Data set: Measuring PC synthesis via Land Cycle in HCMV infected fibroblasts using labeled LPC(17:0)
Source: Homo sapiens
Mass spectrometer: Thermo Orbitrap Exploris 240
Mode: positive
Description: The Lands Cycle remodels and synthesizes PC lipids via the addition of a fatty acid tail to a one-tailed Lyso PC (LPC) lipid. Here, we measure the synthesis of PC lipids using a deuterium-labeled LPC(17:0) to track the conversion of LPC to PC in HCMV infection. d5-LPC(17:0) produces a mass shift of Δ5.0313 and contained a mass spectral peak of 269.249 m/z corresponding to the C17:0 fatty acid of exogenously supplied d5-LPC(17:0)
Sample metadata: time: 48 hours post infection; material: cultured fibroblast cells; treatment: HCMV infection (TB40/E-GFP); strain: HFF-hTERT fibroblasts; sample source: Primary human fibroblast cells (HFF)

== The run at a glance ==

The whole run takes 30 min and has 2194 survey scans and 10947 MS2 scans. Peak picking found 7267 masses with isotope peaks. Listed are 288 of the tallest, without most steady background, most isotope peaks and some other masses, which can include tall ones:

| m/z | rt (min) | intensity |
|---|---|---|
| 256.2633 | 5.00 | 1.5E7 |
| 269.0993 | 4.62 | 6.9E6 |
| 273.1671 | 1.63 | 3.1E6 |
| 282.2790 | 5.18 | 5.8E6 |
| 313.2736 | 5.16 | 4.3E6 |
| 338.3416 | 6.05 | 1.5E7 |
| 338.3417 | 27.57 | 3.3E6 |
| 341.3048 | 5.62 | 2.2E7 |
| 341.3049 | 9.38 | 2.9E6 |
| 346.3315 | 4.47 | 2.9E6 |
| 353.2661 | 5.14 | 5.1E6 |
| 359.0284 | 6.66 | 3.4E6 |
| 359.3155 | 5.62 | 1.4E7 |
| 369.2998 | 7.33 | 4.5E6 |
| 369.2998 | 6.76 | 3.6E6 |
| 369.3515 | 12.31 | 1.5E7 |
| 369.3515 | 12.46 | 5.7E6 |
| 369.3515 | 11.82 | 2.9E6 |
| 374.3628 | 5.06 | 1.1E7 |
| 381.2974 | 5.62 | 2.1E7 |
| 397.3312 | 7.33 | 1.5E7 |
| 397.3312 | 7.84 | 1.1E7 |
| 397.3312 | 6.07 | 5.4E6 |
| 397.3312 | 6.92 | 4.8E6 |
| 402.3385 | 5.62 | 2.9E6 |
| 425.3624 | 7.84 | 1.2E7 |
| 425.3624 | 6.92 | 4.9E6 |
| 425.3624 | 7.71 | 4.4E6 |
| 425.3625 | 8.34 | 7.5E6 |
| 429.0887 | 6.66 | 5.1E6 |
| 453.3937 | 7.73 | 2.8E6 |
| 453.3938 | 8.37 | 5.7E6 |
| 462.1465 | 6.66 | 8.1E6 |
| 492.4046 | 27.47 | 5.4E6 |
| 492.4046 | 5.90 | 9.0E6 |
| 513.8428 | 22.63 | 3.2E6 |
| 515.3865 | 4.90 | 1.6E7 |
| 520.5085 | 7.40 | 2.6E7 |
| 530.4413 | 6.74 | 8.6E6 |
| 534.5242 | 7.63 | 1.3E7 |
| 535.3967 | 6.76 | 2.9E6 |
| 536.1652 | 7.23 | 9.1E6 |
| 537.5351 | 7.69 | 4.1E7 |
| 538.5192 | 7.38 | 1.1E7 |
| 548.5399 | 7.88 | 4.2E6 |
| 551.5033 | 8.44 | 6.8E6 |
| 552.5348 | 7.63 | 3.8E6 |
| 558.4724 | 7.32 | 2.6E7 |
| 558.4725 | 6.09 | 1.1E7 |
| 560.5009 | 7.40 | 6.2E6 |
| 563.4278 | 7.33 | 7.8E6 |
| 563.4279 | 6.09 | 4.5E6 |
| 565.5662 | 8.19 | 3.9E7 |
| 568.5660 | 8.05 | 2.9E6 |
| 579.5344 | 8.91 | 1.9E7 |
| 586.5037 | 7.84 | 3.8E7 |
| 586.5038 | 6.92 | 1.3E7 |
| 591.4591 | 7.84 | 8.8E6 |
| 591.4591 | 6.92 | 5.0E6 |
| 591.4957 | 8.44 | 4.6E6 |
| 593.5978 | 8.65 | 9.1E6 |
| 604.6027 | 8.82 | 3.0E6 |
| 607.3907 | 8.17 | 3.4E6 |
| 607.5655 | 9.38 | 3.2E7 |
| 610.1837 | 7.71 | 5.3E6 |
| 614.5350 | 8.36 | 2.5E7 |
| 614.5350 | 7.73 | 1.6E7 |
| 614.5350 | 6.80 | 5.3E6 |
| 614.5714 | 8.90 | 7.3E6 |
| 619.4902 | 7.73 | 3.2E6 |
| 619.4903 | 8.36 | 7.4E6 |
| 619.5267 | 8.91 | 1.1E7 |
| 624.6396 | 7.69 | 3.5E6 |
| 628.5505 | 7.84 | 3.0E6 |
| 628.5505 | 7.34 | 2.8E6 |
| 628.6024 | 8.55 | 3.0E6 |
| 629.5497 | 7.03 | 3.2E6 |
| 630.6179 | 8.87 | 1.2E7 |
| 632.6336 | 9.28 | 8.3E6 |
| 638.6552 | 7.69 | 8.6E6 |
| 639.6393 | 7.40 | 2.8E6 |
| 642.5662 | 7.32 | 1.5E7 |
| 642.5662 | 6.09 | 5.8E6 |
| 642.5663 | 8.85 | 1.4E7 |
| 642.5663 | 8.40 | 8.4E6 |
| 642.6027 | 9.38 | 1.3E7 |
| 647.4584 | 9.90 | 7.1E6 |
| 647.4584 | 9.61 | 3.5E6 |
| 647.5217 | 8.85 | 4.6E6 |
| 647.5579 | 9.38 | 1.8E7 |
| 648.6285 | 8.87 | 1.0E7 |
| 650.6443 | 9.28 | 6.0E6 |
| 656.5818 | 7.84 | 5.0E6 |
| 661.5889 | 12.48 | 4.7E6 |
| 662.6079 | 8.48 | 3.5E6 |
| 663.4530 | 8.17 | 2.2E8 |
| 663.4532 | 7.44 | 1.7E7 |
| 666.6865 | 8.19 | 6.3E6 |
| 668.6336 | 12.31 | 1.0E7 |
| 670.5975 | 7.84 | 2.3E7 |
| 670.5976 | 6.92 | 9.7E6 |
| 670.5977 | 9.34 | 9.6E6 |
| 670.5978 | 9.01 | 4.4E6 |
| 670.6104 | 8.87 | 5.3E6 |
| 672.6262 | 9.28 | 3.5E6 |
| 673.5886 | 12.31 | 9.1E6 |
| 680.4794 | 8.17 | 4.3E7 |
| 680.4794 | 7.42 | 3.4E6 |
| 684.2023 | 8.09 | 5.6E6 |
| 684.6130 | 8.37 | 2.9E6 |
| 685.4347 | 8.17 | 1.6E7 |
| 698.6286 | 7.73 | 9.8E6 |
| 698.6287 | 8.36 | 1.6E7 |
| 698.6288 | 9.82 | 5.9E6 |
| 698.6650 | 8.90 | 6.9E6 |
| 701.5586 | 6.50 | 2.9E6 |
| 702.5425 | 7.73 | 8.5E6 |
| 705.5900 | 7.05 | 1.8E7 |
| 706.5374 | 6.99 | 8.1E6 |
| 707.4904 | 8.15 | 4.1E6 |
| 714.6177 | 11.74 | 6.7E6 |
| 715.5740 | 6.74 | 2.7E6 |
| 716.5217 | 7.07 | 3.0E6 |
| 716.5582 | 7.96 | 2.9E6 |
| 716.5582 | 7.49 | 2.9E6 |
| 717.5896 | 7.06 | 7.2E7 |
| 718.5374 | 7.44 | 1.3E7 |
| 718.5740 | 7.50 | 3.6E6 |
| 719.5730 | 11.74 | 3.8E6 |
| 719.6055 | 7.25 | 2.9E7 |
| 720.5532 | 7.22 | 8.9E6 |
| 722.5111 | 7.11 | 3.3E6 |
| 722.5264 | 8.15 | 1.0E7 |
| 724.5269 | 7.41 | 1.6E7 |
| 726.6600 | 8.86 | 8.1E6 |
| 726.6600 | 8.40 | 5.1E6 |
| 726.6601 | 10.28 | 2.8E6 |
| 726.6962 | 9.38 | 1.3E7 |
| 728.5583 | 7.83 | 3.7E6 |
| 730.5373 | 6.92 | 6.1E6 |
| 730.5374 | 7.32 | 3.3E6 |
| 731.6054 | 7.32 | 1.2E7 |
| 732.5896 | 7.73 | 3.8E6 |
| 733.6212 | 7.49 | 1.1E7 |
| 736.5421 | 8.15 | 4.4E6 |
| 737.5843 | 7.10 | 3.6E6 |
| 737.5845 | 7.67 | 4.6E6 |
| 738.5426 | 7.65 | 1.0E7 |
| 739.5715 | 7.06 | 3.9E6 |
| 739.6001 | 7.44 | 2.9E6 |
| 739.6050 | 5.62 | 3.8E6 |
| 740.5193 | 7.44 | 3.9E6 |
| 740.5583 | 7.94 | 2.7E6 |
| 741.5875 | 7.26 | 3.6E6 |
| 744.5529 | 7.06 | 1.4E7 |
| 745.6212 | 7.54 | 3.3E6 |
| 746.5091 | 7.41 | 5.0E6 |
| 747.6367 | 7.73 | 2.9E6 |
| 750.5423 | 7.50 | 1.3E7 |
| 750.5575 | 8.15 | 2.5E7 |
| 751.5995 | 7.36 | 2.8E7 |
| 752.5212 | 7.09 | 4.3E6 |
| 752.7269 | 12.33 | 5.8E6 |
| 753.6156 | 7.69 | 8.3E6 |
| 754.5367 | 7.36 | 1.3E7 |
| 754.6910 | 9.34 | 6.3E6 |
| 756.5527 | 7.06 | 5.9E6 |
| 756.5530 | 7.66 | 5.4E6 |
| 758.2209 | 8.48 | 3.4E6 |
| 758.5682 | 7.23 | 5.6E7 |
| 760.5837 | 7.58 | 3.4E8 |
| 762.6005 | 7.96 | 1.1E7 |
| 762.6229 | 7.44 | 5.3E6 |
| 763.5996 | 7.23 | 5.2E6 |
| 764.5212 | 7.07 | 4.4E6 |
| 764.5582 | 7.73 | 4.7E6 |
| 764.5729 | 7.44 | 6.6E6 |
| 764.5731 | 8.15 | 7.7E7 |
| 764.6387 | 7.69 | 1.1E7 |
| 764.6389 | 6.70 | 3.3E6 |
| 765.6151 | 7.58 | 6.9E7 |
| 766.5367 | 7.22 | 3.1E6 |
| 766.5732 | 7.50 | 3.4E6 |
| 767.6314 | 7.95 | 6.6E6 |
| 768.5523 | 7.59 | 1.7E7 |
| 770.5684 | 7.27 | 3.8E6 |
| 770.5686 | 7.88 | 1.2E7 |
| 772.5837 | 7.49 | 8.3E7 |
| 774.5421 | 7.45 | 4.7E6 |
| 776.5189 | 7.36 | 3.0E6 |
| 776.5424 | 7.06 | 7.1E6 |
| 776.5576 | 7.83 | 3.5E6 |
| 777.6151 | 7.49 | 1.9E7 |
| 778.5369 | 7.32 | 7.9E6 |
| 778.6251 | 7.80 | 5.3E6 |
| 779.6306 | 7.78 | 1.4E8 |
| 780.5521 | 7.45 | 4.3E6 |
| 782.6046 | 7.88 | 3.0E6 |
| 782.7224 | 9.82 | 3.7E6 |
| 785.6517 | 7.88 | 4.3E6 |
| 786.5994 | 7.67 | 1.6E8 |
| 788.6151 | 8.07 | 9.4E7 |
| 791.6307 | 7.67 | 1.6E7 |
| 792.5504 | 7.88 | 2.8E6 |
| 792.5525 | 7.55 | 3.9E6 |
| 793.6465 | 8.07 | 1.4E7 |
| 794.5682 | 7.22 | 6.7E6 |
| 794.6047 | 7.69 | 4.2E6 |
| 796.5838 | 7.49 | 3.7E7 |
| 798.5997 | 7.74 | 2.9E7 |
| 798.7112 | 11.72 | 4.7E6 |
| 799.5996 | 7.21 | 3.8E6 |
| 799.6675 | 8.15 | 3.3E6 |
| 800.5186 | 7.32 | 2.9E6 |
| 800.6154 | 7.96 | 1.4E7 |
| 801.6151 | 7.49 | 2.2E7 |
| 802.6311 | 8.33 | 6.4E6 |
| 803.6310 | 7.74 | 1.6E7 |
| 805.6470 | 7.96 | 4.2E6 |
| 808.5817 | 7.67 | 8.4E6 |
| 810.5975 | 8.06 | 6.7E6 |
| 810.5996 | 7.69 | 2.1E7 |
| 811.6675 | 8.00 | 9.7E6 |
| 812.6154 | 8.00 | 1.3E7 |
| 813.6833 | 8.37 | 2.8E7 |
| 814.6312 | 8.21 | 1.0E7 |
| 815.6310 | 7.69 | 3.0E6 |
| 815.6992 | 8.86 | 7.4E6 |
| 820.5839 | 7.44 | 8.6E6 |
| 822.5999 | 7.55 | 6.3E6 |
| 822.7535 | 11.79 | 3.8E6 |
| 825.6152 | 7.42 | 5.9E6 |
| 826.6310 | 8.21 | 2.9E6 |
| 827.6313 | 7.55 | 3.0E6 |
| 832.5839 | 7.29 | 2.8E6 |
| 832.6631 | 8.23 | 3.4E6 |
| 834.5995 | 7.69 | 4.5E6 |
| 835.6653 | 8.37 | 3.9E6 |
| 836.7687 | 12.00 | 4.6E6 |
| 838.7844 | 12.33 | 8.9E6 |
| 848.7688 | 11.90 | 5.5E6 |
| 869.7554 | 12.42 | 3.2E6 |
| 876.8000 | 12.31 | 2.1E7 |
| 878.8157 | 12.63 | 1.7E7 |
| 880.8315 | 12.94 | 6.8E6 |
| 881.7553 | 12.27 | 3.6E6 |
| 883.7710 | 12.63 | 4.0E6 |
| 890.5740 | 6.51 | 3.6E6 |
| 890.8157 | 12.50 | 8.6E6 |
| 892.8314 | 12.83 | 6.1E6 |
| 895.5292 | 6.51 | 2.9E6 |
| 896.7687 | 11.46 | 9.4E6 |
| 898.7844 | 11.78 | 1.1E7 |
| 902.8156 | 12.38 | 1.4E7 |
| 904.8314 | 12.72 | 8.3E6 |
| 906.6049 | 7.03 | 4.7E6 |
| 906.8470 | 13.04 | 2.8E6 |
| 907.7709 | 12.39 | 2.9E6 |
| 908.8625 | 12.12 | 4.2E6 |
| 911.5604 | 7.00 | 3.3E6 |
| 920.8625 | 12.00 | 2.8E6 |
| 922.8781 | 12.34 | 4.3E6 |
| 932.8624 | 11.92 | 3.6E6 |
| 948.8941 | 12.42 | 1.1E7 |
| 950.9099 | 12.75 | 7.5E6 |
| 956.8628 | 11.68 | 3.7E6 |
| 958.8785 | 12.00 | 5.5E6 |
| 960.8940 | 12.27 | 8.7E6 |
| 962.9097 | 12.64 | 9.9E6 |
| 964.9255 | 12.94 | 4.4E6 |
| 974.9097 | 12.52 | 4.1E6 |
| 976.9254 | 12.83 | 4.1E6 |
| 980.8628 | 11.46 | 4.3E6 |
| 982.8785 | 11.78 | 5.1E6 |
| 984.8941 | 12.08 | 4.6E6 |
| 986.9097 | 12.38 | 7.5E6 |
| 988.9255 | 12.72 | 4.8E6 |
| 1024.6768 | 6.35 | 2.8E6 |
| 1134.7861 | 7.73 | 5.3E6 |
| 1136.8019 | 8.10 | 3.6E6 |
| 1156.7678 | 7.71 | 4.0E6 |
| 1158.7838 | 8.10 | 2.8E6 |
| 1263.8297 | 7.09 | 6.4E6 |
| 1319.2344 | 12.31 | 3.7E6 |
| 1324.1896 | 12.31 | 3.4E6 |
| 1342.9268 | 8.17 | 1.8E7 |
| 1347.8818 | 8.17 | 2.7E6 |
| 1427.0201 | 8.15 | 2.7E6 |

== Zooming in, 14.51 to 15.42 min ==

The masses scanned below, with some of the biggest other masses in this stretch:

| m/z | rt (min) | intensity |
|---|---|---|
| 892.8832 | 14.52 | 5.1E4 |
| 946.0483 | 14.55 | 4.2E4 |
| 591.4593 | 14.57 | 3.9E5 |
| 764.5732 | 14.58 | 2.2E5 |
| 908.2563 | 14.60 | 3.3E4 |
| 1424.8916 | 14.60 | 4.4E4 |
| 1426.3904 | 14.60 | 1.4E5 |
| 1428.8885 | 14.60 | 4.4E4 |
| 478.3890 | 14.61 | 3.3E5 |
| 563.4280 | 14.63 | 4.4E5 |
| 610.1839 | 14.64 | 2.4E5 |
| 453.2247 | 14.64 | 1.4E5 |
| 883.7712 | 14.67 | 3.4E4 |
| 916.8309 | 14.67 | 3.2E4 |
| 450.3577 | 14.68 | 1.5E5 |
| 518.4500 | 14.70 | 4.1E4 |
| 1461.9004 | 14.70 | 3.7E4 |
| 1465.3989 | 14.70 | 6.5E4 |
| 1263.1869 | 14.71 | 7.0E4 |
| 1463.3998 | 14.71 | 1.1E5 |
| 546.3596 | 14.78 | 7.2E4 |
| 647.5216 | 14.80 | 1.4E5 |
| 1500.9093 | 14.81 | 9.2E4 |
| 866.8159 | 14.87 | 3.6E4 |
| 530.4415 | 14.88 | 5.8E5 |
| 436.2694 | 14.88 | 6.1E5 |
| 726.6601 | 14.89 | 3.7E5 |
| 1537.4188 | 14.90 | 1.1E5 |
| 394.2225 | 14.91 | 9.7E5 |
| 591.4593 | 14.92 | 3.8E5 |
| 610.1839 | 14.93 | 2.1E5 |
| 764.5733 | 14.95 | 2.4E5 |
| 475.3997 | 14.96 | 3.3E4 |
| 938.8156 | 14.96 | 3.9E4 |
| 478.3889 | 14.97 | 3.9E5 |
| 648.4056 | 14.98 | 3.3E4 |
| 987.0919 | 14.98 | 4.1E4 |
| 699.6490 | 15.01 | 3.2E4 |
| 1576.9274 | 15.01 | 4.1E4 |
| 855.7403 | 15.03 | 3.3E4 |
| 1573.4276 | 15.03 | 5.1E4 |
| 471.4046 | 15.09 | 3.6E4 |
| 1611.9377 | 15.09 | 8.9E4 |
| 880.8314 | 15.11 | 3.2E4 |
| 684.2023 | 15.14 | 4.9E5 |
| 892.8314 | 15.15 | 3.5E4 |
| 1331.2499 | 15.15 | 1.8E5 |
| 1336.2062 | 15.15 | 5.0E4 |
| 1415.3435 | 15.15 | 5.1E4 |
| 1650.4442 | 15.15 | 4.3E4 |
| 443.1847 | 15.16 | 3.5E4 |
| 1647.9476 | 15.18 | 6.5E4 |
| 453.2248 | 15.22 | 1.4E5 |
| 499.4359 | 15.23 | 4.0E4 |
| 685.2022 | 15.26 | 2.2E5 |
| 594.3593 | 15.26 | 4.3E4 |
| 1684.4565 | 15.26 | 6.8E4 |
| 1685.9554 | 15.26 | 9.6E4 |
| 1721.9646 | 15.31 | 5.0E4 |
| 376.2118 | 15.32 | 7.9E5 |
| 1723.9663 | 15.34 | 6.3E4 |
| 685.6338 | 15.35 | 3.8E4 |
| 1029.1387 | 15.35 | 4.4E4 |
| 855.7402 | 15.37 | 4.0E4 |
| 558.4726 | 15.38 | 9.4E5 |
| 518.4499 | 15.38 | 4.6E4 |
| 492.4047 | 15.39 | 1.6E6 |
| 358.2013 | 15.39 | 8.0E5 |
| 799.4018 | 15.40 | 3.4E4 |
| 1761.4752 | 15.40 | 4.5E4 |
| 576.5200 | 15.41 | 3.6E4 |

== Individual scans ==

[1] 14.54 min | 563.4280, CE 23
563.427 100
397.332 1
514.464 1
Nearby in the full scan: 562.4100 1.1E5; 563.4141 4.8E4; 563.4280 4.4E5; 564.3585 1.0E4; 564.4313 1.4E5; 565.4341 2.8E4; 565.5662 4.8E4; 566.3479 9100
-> Tentative composition C32H60NaO6+.
Annotated peaks: 397.332 C24H45O4+ (loss of C8H15NaO2) | 563.427 precursor

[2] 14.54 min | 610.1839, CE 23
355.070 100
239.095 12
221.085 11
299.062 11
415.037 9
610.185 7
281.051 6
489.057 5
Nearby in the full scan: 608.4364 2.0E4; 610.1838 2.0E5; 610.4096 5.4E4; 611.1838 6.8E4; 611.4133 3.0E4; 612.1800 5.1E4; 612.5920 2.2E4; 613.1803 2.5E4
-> Reads as siloxane background ion. Confidence 0.95.

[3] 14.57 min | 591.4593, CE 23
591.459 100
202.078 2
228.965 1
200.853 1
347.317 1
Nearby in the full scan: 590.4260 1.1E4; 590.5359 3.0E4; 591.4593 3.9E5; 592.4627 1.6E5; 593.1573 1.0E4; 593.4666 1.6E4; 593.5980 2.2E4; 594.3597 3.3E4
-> Tentative composition C34H64NaO6+. This scan alone may not settle the call.

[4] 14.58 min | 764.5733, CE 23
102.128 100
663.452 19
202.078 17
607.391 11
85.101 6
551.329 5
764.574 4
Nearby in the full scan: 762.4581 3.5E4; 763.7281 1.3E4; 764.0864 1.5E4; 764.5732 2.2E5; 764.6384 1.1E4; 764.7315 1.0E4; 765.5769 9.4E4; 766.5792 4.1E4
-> Unknown.

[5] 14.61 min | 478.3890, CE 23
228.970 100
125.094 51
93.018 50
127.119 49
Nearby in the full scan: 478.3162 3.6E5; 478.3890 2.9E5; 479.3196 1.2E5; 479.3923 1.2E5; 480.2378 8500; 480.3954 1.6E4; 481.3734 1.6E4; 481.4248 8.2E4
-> Tentative composition C29H52NO4+. Some main peaks are unassigned, so the spectrum may be mixed. The spectrum may be mixed.

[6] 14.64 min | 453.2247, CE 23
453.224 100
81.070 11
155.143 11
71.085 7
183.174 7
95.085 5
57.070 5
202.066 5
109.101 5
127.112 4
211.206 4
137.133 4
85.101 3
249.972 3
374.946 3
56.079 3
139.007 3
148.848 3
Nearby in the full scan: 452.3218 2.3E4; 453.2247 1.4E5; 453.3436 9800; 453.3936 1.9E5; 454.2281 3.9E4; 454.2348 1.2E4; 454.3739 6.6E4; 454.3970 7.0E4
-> Candidate ion formulas, none certain: C25H34NaO6+, score 0.20. The spectrum may be mixed.

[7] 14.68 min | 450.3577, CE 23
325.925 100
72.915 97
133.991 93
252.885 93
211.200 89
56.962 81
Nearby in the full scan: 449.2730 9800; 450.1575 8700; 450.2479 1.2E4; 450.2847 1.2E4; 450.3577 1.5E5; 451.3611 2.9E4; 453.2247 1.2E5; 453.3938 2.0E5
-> Tentative composition C27H48NO4+. Some main peaks are unassigned, so the spectrum may be mixed.

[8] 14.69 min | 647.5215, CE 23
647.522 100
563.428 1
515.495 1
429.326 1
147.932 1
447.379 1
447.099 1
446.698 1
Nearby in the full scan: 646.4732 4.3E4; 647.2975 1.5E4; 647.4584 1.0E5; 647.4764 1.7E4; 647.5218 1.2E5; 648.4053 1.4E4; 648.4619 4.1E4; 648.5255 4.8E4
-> Ion formula C38H72NaO6+; adduct and structure open. This ion alone may not settle the call. The spectrum may be mixed.

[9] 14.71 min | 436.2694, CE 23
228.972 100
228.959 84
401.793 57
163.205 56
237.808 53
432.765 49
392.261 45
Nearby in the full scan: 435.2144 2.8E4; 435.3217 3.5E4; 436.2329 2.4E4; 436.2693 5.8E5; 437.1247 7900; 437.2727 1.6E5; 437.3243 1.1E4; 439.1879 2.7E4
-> Tentative composition C24H38NO6+. This scan alone may not settle the call. Some main peaks are unassigned, so the spectrum may be mixed.

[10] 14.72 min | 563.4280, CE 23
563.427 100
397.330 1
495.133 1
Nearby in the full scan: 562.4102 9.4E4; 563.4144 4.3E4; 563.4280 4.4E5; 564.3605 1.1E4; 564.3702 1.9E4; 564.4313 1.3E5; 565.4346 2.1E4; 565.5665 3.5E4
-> Tentative composition C32H60NaO6+.
Annotated peaks: 397.330 C22H46NaO4+ (loss of C10H14O2) | 563.427 precursor

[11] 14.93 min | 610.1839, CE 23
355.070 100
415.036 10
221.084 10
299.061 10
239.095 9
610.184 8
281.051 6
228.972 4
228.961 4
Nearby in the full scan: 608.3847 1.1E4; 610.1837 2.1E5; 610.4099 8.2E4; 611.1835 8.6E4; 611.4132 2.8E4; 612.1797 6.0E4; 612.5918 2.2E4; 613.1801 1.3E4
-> Reads as siloxane background ion. Confidence 0.95.

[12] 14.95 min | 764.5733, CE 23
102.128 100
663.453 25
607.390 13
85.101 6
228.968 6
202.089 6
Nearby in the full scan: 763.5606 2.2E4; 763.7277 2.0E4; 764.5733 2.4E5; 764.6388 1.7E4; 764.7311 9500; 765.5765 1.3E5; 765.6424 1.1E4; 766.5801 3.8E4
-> No confident match or formula.

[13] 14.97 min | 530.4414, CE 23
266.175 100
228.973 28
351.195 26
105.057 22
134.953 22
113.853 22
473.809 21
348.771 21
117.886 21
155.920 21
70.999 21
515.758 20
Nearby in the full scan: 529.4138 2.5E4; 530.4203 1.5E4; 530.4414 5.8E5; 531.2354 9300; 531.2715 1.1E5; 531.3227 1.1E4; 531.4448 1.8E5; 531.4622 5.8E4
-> Tentative composition C30H60NO6+. This scan alone may not settle the call. Some main peaks are unassigned, so the spectrum may be mixed.

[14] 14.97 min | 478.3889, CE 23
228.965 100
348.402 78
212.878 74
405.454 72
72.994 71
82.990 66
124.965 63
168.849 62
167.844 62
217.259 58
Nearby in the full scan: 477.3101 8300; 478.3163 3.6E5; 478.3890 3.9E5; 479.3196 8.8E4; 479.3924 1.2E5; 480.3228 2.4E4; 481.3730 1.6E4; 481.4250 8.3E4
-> Tentative composition C29H52NO4+. Some main peaks are unassigned, so the spectrum may be mixed.

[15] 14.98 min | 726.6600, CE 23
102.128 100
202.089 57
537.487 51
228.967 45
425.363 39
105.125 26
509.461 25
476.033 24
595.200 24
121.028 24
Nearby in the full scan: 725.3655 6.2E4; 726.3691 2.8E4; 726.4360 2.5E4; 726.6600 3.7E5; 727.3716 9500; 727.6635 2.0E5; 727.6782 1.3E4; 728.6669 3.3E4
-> Ion formula C44H88NO6+; adduct and structure open. Confidence 0.91. Likely class: Glycerolipids. This scan alone may not settle the call.
Annotated peaks: 121.028 C7H5O2+ | 425.363 C26H49O4+ | 537.487 C34H65O4+ (loss of C10H23NO2)

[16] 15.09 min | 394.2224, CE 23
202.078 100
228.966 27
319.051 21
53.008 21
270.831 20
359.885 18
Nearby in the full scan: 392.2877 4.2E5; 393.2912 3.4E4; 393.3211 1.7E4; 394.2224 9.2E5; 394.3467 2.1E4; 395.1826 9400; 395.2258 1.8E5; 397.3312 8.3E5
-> Tentative composition C21H32NO6+. This scan alone may not settle the call.

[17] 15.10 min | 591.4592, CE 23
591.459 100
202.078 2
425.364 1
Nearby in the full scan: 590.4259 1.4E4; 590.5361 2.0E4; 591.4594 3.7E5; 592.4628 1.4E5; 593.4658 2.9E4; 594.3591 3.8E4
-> Tentative composition C34H64NaO6+. This scan alone may not settle the call.

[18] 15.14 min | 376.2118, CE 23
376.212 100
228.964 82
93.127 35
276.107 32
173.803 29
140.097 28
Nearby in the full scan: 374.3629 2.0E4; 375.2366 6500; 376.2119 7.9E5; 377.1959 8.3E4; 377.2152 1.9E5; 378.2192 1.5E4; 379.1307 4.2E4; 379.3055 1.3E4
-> Tentative composition C21H30NO5+. This scan alone may not settle the call. Some main peaks are unassigned, so the spectrum may be mixed.

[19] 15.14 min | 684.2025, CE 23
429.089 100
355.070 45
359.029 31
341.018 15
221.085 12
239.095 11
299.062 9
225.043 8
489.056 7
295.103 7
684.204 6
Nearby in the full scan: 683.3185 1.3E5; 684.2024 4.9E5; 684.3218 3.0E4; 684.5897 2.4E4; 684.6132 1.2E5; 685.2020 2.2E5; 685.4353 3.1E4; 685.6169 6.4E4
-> Reads as siloxane background ion. Confidence 0.95.

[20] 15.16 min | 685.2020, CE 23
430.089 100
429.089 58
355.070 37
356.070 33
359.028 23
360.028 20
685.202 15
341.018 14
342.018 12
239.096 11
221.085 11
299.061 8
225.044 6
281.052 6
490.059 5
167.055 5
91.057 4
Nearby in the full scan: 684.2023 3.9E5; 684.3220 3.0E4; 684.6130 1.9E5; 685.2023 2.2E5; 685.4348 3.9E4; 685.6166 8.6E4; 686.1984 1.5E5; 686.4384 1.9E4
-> Reads as siloxane background ion. Confidence 0.95. The spectrum may be mixed.

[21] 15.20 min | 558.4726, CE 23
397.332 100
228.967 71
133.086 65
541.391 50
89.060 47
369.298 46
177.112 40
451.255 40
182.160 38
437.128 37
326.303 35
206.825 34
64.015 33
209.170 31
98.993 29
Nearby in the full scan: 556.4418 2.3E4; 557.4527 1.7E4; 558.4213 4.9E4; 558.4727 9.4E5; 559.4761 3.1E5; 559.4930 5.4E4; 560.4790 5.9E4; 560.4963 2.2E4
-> Tentative composition C32H64NO6+. This scan alone may not settle the call.

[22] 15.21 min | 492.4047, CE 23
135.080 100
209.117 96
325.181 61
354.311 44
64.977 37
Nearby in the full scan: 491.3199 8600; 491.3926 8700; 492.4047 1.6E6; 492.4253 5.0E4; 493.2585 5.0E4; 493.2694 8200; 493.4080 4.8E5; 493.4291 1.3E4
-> Tentative composition C30H54NO4+. This scan alone may not settle the call. Confidence 0.69.
Annotated peaks: 135.080 C9H11O+ | 209.117 C12H17O3+

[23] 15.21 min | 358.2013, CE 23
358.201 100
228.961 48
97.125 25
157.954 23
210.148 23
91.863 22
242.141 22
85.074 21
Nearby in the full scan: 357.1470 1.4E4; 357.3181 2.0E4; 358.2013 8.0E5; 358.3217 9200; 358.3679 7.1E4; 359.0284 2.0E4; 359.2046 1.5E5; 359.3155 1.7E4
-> Tentative composition C21H28NO4+. This scan alone may not settle the call.

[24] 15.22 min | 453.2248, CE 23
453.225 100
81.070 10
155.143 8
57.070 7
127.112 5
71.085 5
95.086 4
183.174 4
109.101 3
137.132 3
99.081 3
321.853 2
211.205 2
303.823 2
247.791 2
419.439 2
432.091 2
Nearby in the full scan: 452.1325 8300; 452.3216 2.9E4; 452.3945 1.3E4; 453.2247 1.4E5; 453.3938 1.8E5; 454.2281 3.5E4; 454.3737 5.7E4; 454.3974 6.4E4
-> Candidate ion formulas, none certain: C20H38O9P+, score 0.58; C25H34NaO6+, score 0.21; C22H38KO7+, score 0.11. Top candidate: [M+H]+ of C20H37O9P. If C20H38O9P+: fragment formulas: 211.205 C14H27O+, 183.174 C12H23O+, 155.143 C10H19O+, 137.132 C10H17+, 127.112 C8H15O+, 109.101 C8H13+, 99.081 C6H11O+, 95.086 C7H11+, 81.070 C6H9+, 71.085 C5H11+, 57.070 C4H9+. The spectrum may be mixed.

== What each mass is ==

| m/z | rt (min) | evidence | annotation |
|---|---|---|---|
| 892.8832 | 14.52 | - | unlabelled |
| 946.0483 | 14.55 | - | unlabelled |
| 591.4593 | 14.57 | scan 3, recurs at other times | tentatively C34H64NaO6+ (perhaps background, or a peak's tail) |
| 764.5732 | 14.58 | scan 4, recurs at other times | unlabelled (perhaps background, or a peak's tail) |
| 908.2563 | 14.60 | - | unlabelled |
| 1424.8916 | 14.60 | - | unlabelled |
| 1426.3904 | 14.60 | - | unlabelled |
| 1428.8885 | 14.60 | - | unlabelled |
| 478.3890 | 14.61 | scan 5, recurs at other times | tentatively C29H52NO4+ (the spectrum may be mixed) (perhaps background, or a peak's tail) |
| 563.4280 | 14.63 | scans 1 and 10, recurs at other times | tentatively C32H60NaO6+ (perhaps background, or a peak's tail) |
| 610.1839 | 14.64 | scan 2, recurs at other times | probably a siloxane background ion (perhaps background, or a peak's tail) |
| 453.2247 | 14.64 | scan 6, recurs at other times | unlabelled (perhaps background, or a peak's tail) |
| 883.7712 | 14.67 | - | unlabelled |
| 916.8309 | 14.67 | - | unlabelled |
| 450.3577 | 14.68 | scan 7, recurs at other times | tentatively C27H48NO4+ (the spectrum may be mixed) (perhaps background, or a peak's tail) |
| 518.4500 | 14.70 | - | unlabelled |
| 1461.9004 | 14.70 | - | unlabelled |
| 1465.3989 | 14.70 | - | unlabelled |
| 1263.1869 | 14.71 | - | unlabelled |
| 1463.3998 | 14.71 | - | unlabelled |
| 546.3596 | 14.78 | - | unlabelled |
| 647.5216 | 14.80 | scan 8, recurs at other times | probably C38H72NaO6+ (the spectrum may be mixed) (perhaps background, or a peak's tail) |
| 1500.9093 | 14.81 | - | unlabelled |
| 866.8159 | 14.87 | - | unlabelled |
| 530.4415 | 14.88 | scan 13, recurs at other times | tentatively C30H60NO6+ (the spectrum may be mixed) (perhaps background, or a peak's tail) |
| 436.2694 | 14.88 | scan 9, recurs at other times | tentatively C24H38NO6+ (the spectrum may be mixed) (perhaps background, or a peak's tail) |
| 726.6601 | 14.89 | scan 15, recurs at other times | probably C44H88NO6+ (perhaps background, or a peak's tail) |
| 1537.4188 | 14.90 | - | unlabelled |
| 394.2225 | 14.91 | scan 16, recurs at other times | tentatively C21H32NO6+ (perhaps background, or a peak's tail) |
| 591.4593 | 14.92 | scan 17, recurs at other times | tentatively C34H64NaO6+ (perhaps background, or a peak's tail) |
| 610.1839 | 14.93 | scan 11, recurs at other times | probably a siloxane background ion (perhaps background, or a peak's tail) |
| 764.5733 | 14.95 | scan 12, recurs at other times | unlabelled (perhaps background, or a peak's tail) |
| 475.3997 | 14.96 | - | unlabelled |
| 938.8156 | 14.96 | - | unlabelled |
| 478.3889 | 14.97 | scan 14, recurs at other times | tentatively C29H52NO4+ (the spectrum may be mixed) (perhaps background, or a peak's tail) |
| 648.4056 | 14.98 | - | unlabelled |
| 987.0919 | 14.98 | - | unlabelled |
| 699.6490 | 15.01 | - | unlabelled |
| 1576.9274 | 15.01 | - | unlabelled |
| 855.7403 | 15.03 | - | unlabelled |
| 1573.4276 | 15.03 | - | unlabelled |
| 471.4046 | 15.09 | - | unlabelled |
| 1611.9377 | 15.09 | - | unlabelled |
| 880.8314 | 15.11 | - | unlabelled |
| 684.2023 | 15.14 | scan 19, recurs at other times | probably a siloxane background ion (perhaps background, or a peak's tail) |
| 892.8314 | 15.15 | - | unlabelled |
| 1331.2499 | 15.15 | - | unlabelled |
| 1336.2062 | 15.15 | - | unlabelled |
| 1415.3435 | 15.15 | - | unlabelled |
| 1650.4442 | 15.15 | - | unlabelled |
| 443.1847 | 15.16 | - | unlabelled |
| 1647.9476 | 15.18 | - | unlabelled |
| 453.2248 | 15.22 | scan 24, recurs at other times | unlabelled (perhaps background, or a peak's tail) |
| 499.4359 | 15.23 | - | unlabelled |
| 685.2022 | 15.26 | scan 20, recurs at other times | probably a siloxane background ion (perhaps background, or a peak's tail) |
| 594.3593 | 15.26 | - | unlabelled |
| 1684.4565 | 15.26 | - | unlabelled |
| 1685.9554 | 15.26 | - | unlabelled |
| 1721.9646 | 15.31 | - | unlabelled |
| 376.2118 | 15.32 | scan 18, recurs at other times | tentatively C21H30NO5+ (the spectrum may be mixed) (perhaps background, or a peak's tail) |
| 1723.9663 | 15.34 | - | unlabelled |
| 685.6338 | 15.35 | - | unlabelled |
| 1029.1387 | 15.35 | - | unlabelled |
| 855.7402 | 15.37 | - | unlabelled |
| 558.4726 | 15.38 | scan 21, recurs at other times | tentatively C32H64NO6+ (perhaps background, or a peak's tail) |
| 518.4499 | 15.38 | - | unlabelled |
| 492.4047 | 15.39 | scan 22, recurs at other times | tentatively C30H54NO4+ (perhaps background, or a peak's tail) |
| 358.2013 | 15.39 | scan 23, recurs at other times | tentatively C21H28NO4+ (perhaps background, or a peak's tail) |
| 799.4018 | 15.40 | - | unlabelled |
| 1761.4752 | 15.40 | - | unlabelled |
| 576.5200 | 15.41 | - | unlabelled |